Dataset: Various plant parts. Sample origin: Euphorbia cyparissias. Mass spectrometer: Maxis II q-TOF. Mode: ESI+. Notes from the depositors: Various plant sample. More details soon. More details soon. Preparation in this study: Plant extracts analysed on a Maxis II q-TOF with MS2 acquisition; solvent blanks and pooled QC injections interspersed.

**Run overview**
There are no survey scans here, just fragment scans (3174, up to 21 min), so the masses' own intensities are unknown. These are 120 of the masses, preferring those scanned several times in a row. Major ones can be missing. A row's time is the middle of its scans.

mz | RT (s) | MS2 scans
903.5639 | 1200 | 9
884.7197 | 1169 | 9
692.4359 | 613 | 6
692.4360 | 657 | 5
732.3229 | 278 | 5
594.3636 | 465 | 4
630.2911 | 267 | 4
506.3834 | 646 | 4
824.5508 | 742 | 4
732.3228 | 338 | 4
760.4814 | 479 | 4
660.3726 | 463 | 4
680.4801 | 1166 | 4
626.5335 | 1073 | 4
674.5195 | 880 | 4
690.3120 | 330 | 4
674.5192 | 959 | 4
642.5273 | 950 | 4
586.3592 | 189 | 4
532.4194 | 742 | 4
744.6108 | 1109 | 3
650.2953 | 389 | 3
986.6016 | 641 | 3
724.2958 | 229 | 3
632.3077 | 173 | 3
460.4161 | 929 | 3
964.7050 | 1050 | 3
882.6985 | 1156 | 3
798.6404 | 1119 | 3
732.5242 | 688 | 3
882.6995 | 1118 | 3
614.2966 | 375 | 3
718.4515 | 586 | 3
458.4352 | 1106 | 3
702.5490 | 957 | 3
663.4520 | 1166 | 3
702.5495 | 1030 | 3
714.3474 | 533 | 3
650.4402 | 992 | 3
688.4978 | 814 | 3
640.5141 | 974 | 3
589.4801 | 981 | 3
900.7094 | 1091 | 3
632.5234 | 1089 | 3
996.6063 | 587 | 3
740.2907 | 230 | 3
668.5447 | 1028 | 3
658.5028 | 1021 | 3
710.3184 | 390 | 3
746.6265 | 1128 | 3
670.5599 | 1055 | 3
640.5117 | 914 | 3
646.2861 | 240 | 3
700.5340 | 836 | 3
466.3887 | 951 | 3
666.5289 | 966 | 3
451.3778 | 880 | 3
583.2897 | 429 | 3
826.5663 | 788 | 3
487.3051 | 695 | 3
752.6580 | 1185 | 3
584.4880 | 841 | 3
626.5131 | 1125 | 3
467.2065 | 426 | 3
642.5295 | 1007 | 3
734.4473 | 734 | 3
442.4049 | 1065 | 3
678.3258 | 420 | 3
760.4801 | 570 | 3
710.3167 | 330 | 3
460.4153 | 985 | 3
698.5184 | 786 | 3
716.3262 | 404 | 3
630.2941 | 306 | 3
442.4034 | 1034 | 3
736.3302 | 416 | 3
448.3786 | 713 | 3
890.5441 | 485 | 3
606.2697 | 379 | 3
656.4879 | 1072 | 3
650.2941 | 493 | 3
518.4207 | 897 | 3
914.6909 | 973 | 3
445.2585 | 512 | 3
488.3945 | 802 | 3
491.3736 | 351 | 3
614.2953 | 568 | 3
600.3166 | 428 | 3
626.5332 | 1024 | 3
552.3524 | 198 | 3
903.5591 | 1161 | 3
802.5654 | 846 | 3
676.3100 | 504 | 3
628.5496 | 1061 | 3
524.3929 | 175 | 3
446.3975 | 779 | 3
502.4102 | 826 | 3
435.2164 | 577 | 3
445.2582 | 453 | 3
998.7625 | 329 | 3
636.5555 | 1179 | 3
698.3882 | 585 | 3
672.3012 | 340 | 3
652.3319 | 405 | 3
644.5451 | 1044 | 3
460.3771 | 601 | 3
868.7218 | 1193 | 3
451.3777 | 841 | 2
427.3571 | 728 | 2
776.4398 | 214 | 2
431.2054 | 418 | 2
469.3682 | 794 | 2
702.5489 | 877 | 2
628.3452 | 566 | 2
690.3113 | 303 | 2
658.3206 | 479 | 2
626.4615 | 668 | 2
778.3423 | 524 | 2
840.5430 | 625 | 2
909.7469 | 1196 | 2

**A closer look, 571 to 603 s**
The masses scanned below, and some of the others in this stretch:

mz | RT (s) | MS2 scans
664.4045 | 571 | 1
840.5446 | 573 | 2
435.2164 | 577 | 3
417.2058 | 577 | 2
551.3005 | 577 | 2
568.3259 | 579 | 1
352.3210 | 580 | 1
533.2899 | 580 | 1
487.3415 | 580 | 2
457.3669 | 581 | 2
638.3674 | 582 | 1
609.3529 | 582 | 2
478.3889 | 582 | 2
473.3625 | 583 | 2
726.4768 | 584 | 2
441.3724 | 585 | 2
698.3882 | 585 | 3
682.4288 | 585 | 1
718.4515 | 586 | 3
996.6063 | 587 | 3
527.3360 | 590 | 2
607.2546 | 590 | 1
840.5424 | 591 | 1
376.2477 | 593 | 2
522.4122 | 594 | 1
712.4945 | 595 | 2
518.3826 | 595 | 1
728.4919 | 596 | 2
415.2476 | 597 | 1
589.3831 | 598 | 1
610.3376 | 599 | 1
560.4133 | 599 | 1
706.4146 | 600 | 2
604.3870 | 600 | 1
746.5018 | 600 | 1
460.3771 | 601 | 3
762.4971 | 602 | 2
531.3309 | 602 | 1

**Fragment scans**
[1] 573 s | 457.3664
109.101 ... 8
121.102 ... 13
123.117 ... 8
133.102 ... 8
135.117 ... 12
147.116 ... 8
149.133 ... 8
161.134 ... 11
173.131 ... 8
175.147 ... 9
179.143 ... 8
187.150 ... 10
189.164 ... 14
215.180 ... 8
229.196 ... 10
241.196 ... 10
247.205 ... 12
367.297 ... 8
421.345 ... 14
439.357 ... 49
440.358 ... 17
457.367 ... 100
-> The ion is C30H49O3+.
Peak assignments:
  109.101: C8H13+
  123.117: C9H15+
  135.117: C10H15+
  147.116: C11H15+
  149.133: C11H17+
  173.131: C13H17+
  175.147: C13H19+
  179.143: C12H19O+
  187.150: C14H19+
  189.164: C14H21+
  215.180: C16H23+
  229.196: C17H25+
  241.196: C18H25+
  247.205: C17H27O+
  367.297: C26H39O+ (C4H10O2 lost)
  421.345: C30H45O+ (2 H2O lost)
  439.357: C30H47O2+ (H2O lost)
  457.367: precursor

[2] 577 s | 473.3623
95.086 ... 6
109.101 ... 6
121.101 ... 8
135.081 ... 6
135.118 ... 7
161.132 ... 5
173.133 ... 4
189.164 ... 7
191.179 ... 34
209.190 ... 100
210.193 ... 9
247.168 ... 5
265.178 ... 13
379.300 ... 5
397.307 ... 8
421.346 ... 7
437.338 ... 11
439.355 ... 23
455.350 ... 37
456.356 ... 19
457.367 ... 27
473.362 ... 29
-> The ion is C30H49O4+.
Peak assignments:
  95.086: C7H11+
  109.101: C8H13+
  135.081: C9H11O+
  135.118: C10H15+
  161.132: C12H17+
  173.133: C13H17+
  189.164: C14H21+
  191.179: C14H23+
  209.190: C14H25O+
  247.168: C16H23O2+
  265.178: C16H25O3+
  379.300: C27H39O+
  397.307: C27H41O2+ (C3H8O2 lost)
  437.338: C30H45O2+ (2 H2O lost)
  455.350: C30H47O3+ (H2O lost)
  473.362: precursor

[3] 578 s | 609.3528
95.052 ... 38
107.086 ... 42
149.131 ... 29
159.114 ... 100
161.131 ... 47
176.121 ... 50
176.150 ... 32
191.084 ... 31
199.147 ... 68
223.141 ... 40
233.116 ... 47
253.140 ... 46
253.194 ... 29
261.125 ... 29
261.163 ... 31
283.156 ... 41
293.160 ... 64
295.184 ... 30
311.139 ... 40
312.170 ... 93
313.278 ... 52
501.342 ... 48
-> The ion is C35H49N2O7+. Another ion of the same compound would help confirm this.
Peak assignments:
  107.086: C8H11+
  149.131: C11H17+
  159.114: C7H15N2O2+
  161.131: C12H17+
  191.084: C15H11+
  199.147: C15H19+
  233.116: C14H17O3+
  253.194: C19H25+
  261.163: C20H21+
  293.160: C13H25O7+
  295.184: C12H27N2O6+
  501.342: C33H45N2O2+ (C2H4O5 lost)

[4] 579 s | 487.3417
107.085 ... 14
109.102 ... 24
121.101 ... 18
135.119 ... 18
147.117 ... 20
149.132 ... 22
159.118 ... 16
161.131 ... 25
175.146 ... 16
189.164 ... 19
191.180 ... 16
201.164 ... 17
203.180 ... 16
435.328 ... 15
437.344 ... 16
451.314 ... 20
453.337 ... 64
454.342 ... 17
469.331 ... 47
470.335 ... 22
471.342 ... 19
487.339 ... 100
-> The ion is C30H47O5+.
Peak assignments:
  107.085: C8H11+
  109.102: C8H13+
  147.117: C11H15+
  149.132: C11H17+
  159.118: C12H15+
  161.131: C12H17+
  175.146: C13H19+
  189.164: C14H21+
  191.180: C14H23+
  201.164: C15H21+
  203.180: C15H23+
  469.331: C30H45O4+ (H2O lost)
  487.339: precursor

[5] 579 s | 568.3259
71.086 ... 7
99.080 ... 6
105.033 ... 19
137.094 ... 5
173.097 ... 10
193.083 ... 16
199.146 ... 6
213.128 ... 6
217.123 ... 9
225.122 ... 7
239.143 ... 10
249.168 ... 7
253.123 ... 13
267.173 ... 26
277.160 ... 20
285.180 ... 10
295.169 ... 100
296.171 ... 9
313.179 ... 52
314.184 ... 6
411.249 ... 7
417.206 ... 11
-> Likely formula C33H42O7 ([M+NH4]+, ion C33H46NO7+).
Peak assignments:
  71.086: C5H11+
  99.080: C6H11O+
  105.033: C7H5O+
  137.094: C9H13O+
  173.097: C12H13O+
  193.083: C11H13O3+
  199.146: C15H19+
  213.128: C15H17O+
  217.123: C14H17O2+
  239.143: C17H19O+
  249.168: C12H25O5+
  253.123: C17H17O2+
  267.173: C19H23O+
  277.160: C20H21O+
  295.169: C20H23O2+
  313.179: C20H25O3+
  411.249: C26H35O4+ (C7H11NO3 lost)

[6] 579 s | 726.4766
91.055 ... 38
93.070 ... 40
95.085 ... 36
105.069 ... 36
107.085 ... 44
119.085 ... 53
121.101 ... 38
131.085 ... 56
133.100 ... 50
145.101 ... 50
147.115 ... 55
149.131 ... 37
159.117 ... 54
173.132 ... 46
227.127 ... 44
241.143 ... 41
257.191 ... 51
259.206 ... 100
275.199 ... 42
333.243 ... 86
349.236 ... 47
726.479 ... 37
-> Likely formula C39H64O11 ([M+NH4]+, ion C39H68NO11+).
Peak assignments:
  91.055: C7H7+
  93.070: C7H9+
  95.085: C7H11+
  105.069: C8H9+
  107.085: C8H11+
  119.085: C9H11+
  131.085: C10H11+
  145.101: C11H13+
  147.115: C11H15+
  149.131: C11H17+
  159.117: C12H15+
  173.132: C13H17+
  227.127: C12H19O4+
  241.143: C13H21O4+
  257.191: C18H25O+
  259.206: C18H27O+
  275.199: C18H27O2+
  333.243: C21H33O3+
  349.236: C21H33O4+
  726.479: precursor

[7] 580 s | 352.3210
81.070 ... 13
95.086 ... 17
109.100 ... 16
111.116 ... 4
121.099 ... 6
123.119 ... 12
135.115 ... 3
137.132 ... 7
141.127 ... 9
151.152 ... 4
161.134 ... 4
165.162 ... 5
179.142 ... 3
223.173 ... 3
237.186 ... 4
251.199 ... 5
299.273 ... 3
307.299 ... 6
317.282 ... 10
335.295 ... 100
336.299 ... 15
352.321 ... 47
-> The ion is C22H42NO2+.
Peak assignments:
  81.070: C6H9+
  95.086: C7H11+
  109.100: C8H13+
  137.132: C10H17+
  141.127: C9H17O+
  161.134: C12H17+
  165.162: C12H21+ (C10H21NO2 lost)
  251.199: C16H27O2+ (C6H15N lost)
  307.299: C21H39O+ (CH3NO lost)
  317.282: C22H37O+ (H2O + NH3 lost)
  335.295: C22H39O2+ (NH3 lost)
  352.321: precursor

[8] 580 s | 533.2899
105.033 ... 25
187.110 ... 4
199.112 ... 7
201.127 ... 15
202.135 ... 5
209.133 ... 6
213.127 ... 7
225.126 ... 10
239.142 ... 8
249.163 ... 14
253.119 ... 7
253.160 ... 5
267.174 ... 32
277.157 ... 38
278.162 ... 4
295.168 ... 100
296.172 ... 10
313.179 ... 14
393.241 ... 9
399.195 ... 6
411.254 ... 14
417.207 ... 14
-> Elutes with scan 5, and together they fit one molecule, C33H42O7, as [M+NH4]+ there and [M+H-H2O]+ here. So this ion is probably C33H41O6+.
Peak assignments:
  105.033: C7H5O+
  187.110: C13H15O+
  199.112: C14H15O+
  201.127: C14H17O+
  209.133: C16H17+
  213.127: C15H17O+
  225.126: C16H17O+
  239.142: C17H19O+
  249.163: C19H21+
  253.119: C17H17O2+
  253.160: C18H21O+
  267.174: C19H23O+
  277.157: C20H21O+
  295.168: C20H23O2+
  313.179: C20H25O3+
  393.241: C26H33O3+ (C7H8O3 lost)
  399.195: C27H27O3+ (C6H14O3 lost)
  411.254: C26H35O4+ (C7H6O2 lost)
  417.207: C27H29O4+ (C6H12O2 lost)

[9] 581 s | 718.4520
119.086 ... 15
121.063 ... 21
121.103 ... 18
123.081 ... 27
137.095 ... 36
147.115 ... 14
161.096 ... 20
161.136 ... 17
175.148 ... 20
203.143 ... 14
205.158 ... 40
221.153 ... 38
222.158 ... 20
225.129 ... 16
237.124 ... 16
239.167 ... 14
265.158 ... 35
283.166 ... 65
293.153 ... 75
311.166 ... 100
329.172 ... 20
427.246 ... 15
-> No confident match or formula.

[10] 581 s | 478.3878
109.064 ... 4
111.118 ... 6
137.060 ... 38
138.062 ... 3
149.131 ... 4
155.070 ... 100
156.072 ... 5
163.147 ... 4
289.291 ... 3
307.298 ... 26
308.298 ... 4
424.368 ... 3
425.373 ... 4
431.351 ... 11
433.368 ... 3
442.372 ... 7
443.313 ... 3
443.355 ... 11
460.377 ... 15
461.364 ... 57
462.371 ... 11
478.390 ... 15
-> The ion is C29H52NO4+.
Peak assignments:
  111.118: C8H15+
  137.060: C8H9O2+
  155.070: C8H11O3+
  163.147: C12H19+
  307.298: C21H39O+ (C8H13NO3 lost)
  431.351: C28H47O3+ (CH5NO lost)
  442.372: C29H48NO2+ (2 H2O lost)
  443.355: C29H47O3+ (H2O + NH3 lost)
  460.377: C29H50NO3+ (H2O lost)
  461.364: C29H49O4+ (NH3 lost)
  478.390: precursor

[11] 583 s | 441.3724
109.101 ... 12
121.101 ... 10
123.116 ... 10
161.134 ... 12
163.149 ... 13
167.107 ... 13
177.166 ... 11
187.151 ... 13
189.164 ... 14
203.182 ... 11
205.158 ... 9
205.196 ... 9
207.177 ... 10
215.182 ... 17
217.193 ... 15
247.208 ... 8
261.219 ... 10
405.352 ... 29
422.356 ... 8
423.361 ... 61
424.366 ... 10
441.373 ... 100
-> The ion is C30H49O2+. Likely class: Prenol lipids.
Peak assignments:
  109.101: C8H13+
  123.116: C9H15+
  163.149: C12H19+
  167.107: C10H15O2+
  189.164: C14H21+
  205.158: C14H21O+
  205.196: C15H25+
  217.193: C16H25+
  247.208: C17H27O+ (C13H22O lost)
  261.219: C18H29O+ (C12H20O lost)
  405.352: C30H45+ (2 H2O lost)
  423.361: C30H47O+ (H2O lost)
  441.373: precursor

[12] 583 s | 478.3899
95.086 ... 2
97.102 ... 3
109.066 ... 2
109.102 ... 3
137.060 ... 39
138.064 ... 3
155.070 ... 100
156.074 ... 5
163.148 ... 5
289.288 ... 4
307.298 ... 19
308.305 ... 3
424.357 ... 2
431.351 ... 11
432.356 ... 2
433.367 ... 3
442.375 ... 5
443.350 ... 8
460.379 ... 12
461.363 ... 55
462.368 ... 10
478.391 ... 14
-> The ion is C29H52NO4+.
Peak assignments:
  137.060: C8H9O2+
  155.070: C8H11O3+
  163.148: C12H19+
  307.298: C21H39O+ (C8H13NO3 lost)
  431.351: C28H47O3+ (CH5NO lost)
  443.350: C29H47O3+ (H2O + NH3 lost)
  460.379: C29H50NO3+ (H2O lost)
  461.363: C29H49O4+ (NH3 lost)
  478.391: precursor

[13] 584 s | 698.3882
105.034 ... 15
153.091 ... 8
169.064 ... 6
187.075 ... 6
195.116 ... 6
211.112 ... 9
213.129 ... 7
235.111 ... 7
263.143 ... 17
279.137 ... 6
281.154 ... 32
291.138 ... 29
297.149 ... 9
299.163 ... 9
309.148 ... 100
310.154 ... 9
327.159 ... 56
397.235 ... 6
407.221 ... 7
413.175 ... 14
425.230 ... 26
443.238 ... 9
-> Tentatively CC1=CC23C(=O)C(C=C(CO)C(O)C2(O)C1OC(=O)C(C)C(C)C)C1C(C)(COC(=O)c2ccccc2)C1(OC(=O)C(C)C(C)C)CC3C or a related isomer (C39H52O10, [M+NH4]+). Likely class: Prenol lipids.
Peak assignments:
  105.034: C7H5O+
  153.091: C9H13O2+
  169.064: C12H9O+
  187.075: C12H11O2+
  195.116: C15H15+
  211.112: C15H15O+
  213.129: C15H17O+
  235.111: C17H15O+
  263.143: C19H19O+
  279.137: C19H19O2+
  281.154: C19H21O2+
  291.138: C20H19O2+
  297.149: C19H21O3+
  299.163: C19H23O3+
  309.148: C20H21O3+
  327.159: C20H23O4+
  397.235: C25H33O4+
  407.221: C26H31O4+
  425.230: C26H33O5+
  443.238: C26H35O6+

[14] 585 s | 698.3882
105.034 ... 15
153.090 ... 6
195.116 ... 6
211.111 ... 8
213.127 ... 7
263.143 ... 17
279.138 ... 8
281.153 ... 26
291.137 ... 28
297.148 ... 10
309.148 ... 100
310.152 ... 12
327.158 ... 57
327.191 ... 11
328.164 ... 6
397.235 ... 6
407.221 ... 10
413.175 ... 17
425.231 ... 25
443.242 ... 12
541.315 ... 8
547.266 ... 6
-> Tentatively CC1=CC23C(=O)C(C=C(CO)C(O)C2(O)C1OC(=O)C(C)C(C)C)C1C(C)(COC(=O)c2ccccc2)C1(OC(=O)C(C)C(C)C)CC3C or a related isomer (C39H52O10, [M+NH4]+). Likely class: Prenol lipids.
Peak assignments:
  105.034: C7H5O+
  153.090: C9H13O2+
  195.116: C15H15+
  211.111: C15H15O+
  213.127: C15H17O+
  263.143: C19H19O+
  279.138: C19H19O2+
  281.153: C19H21O2+
  291.137: C20H19O2+
  297.148: C19H21O3+
  309.148: C20H21O3+
  327.158: C20H23O4+
  397.235: C25H33O4+
  407.221: C26H31O4+
  425.231: C26H33O5+
  443.242: C26H35O6+
  541.315: C32H45O7+ (C7H11NO3 lost)

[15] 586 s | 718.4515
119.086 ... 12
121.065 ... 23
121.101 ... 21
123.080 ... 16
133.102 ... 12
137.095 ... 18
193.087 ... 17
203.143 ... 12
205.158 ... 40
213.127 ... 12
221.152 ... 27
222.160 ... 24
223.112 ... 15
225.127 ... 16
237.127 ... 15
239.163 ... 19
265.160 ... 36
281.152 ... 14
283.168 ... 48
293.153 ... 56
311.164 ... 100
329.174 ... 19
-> Tentative formulas, best first: C40H64NO10+ 0.13.

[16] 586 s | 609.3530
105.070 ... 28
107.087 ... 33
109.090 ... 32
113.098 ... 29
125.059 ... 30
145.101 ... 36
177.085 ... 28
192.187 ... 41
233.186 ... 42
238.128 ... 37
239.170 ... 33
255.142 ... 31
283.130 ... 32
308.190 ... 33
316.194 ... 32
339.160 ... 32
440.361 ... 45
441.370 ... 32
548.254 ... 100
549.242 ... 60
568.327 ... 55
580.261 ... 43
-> Fragments with one fitting formula: 113.098 C7H13O+, 107.087 C8H11+.

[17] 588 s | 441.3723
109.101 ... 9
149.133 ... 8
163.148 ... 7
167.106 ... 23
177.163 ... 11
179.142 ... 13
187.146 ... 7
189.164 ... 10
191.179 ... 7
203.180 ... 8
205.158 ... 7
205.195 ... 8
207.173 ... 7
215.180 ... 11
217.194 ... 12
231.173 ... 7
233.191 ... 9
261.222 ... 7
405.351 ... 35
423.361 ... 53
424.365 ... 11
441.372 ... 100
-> The ion is C30H49O2+.
Peak assignments:
  109.101: C8H13+
  149.133: C11H17+
  163.148: C12H19+
  167.106: C10H15O2+
  177.163: C13H21+
  179.142: C12H19O+
  187.146: C14H19+
  189.164: C14H21+
  191.179: C14H23+
  203.180: C15H23+
  205.158: C14H21O+
  205.195: C15H25+
  207.173: C14H23O+
  215.180: C16H23+
  217.194: C16H25+
  231.173: C16H23O+
  233.191: C16H25O+
  261.222: C18H29O+ (C12H20O lost)
  405.351: C30H45+ (2 H2O lost)
  423.361: C30H47O+ (H2O lost)
  441.372: precursor

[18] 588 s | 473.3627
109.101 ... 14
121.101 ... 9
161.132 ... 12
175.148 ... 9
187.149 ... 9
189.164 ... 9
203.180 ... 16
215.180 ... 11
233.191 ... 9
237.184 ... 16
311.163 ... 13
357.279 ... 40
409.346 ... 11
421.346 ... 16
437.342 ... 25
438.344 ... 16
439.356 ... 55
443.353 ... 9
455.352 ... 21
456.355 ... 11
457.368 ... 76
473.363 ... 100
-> Best ion formula, uncertain: C30H49O4+. This scan alone may not settle the call.
Peak assignments:
  109.101: C8H13+
  161.132: C12H17+
  175.148: C13H19+
  187.149: C14H19+
  189.164: C14H21+
  203.180: C15H23+
  215.180: C16H23+
  233.191: C16H25O+
  237.184: C15H25O2+
  357.279: C24H37O2+ (C6H12O2 lost)
  409.346: C29H45O+ (CH2O2 + H2O lost)
  437.342: C30H45O2+ (2 H2O lost)
  443.353: C29H47O3+ (CH2O lost)
  455.352: C30H47O3+ (H2O lost)
  473.363: precursor

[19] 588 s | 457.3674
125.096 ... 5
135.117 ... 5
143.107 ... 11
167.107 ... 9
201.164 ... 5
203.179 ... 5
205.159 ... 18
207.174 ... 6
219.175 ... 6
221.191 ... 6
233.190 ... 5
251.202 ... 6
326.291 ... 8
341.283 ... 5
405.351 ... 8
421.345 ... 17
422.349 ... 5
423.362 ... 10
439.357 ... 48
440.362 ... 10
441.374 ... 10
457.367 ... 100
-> The ion is C30H49O3+.
Peak assignments:
  125.096: C8H13O+
  135.117: C10H15+
  143.107: C8H15O2+
  167.107: C10H15O2+
  201.164: C15H21+
  203.179: C15H23+
  205.159: C14H21O+
  207.174: C14H23O+
  219.175: C15H23O+
  221.191: C15H25O+
  233.190: C16H25O+
  251.202: C16H27O2+
  341.283: C24H37O+ (C6H12O2 lost)
  421.345: C30H45O+ (2 H2O lost)
  439.357: C30H47O2+ (H2O lost)
  457.367: precursor

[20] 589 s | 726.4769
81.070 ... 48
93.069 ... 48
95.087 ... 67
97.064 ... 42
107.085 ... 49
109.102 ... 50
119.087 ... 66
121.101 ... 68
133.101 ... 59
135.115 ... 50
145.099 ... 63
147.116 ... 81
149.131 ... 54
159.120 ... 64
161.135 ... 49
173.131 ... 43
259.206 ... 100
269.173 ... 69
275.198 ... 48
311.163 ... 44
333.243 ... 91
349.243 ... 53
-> The ion is C39H68NO11+.
Peak assignments:
  81.070: C6H9+
  93.069: C7H9+
  95.087: C7H11+
  97.064: C6H9O+
  107.085: C8H11+
  109.102: C8H13+
  147.116: C11H15+
  149.131: C11H17+
  173.131: C13H17+
  259.206: C18H27O+
  269.173: C15H25O4+
  275.198: C18H27O2+
  311.163: C20H23O3+
  333.243: C21H33O3+

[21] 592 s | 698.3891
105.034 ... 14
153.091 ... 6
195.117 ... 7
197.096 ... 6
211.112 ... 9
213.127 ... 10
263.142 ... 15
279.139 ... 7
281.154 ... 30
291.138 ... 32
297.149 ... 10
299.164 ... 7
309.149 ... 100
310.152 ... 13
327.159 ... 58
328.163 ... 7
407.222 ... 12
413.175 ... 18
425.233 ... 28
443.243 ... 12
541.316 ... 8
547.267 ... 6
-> Tentatively CC1=CC23C(=O)C(C=C(CO)C(O)C2(O)C1OC(=O)C(C)C(C)C)C1C(C)(COC(=O)c2ccccc2)C1(OC(=O)C(C)C(C)C)CC3C or a related isomer (C39H52O10, [M+NH4]+). Likely class: Prenol lipids.
Peak assignments:
  105.034: C7H5O+
  153.091: C9H13O2+
  195.117: C15H15+
  197.096: C14H13O+
  211.112: C15H15O+
  213.127: C15H17O+
  263.142: C19H19O+
  279.139: C19H19O2+
  281.154: C19H21O2+
  291.138: C20H19O2+
  297.149: C19H21O3+
  299.164: C19H23O3+
  309.149: C20H21O3+
  327.159: C20H23O4+
  413.175: C20H29O9+
  443.243: C26H35O6+
  541.316: C32H45O7+ (C7H11NO3 lost)

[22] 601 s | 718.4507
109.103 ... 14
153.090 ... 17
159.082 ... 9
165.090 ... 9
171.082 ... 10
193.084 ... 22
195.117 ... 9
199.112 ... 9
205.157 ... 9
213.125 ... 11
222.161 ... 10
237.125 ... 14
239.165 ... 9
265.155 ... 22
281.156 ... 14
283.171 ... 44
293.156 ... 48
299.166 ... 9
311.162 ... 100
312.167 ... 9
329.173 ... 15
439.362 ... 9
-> Fragments with one fitting formula: 109.103 C8H13+. Tentative formulas, best first: C40H64NO10+ 0.30.

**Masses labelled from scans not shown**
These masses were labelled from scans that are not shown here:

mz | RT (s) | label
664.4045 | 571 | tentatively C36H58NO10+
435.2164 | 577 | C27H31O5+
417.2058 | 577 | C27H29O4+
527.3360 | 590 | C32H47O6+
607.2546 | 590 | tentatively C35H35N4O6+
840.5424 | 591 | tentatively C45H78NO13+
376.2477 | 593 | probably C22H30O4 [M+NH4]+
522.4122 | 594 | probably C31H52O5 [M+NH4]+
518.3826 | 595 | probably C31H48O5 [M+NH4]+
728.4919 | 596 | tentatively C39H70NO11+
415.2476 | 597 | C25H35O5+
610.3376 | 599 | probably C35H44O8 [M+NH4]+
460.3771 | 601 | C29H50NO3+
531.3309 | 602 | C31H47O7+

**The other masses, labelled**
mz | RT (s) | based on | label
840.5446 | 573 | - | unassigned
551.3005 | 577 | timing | probably [M+H]+ of the molecule that gives 568.3259 (C33H42O7)
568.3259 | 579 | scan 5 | probably C33H42O7 [M+NH4]+
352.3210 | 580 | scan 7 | C22H42NO2+
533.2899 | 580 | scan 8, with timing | probably [M+H-H2O]+ of the molecule that gives 568.3259 (C33H42O7)
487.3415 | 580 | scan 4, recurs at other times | C30H47O5+ (perhaps background, or a peak's tail)
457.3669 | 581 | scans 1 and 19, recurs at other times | C30H49O3+ (perhaps background, or a peak's tail)
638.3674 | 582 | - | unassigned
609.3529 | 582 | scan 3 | probably C35H49N2O7+
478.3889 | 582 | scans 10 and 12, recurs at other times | C29H52NO4+ (perhaps background, or a peak's tail)
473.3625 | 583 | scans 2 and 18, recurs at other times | C30H49O4+ (perhaps background, or a peak's tail)
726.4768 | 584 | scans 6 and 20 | probably C39H64O11 [M+NH4]+
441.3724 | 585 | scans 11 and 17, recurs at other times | C30H49O2+ (perhaps background, or a peak's tail)
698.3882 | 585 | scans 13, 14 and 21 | tentatively CC1=CC23C(=O)C(C=C(CO)C(O)C2(O)C1OC(=O)C(C)C(C)C)C1C(C)(COC(=O)c2ccccc2)C1(OC(=O)C(C)C(C)C)CC3C or an isomer, C39H52O10 [M+NH4]+
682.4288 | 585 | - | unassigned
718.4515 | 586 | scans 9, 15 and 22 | unassigned
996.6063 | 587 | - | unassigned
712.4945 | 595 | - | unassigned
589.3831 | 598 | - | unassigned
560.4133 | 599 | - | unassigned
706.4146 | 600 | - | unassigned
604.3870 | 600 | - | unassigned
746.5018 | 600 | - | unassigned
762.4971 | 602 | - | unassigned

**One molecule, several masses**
- At 579 s, 3 masses probably come from one molecule, C33H42O7: 568.3259 [M+NH4]+, 551.3005 [M+H]+ and 533.2899 [M+H-H2O]+.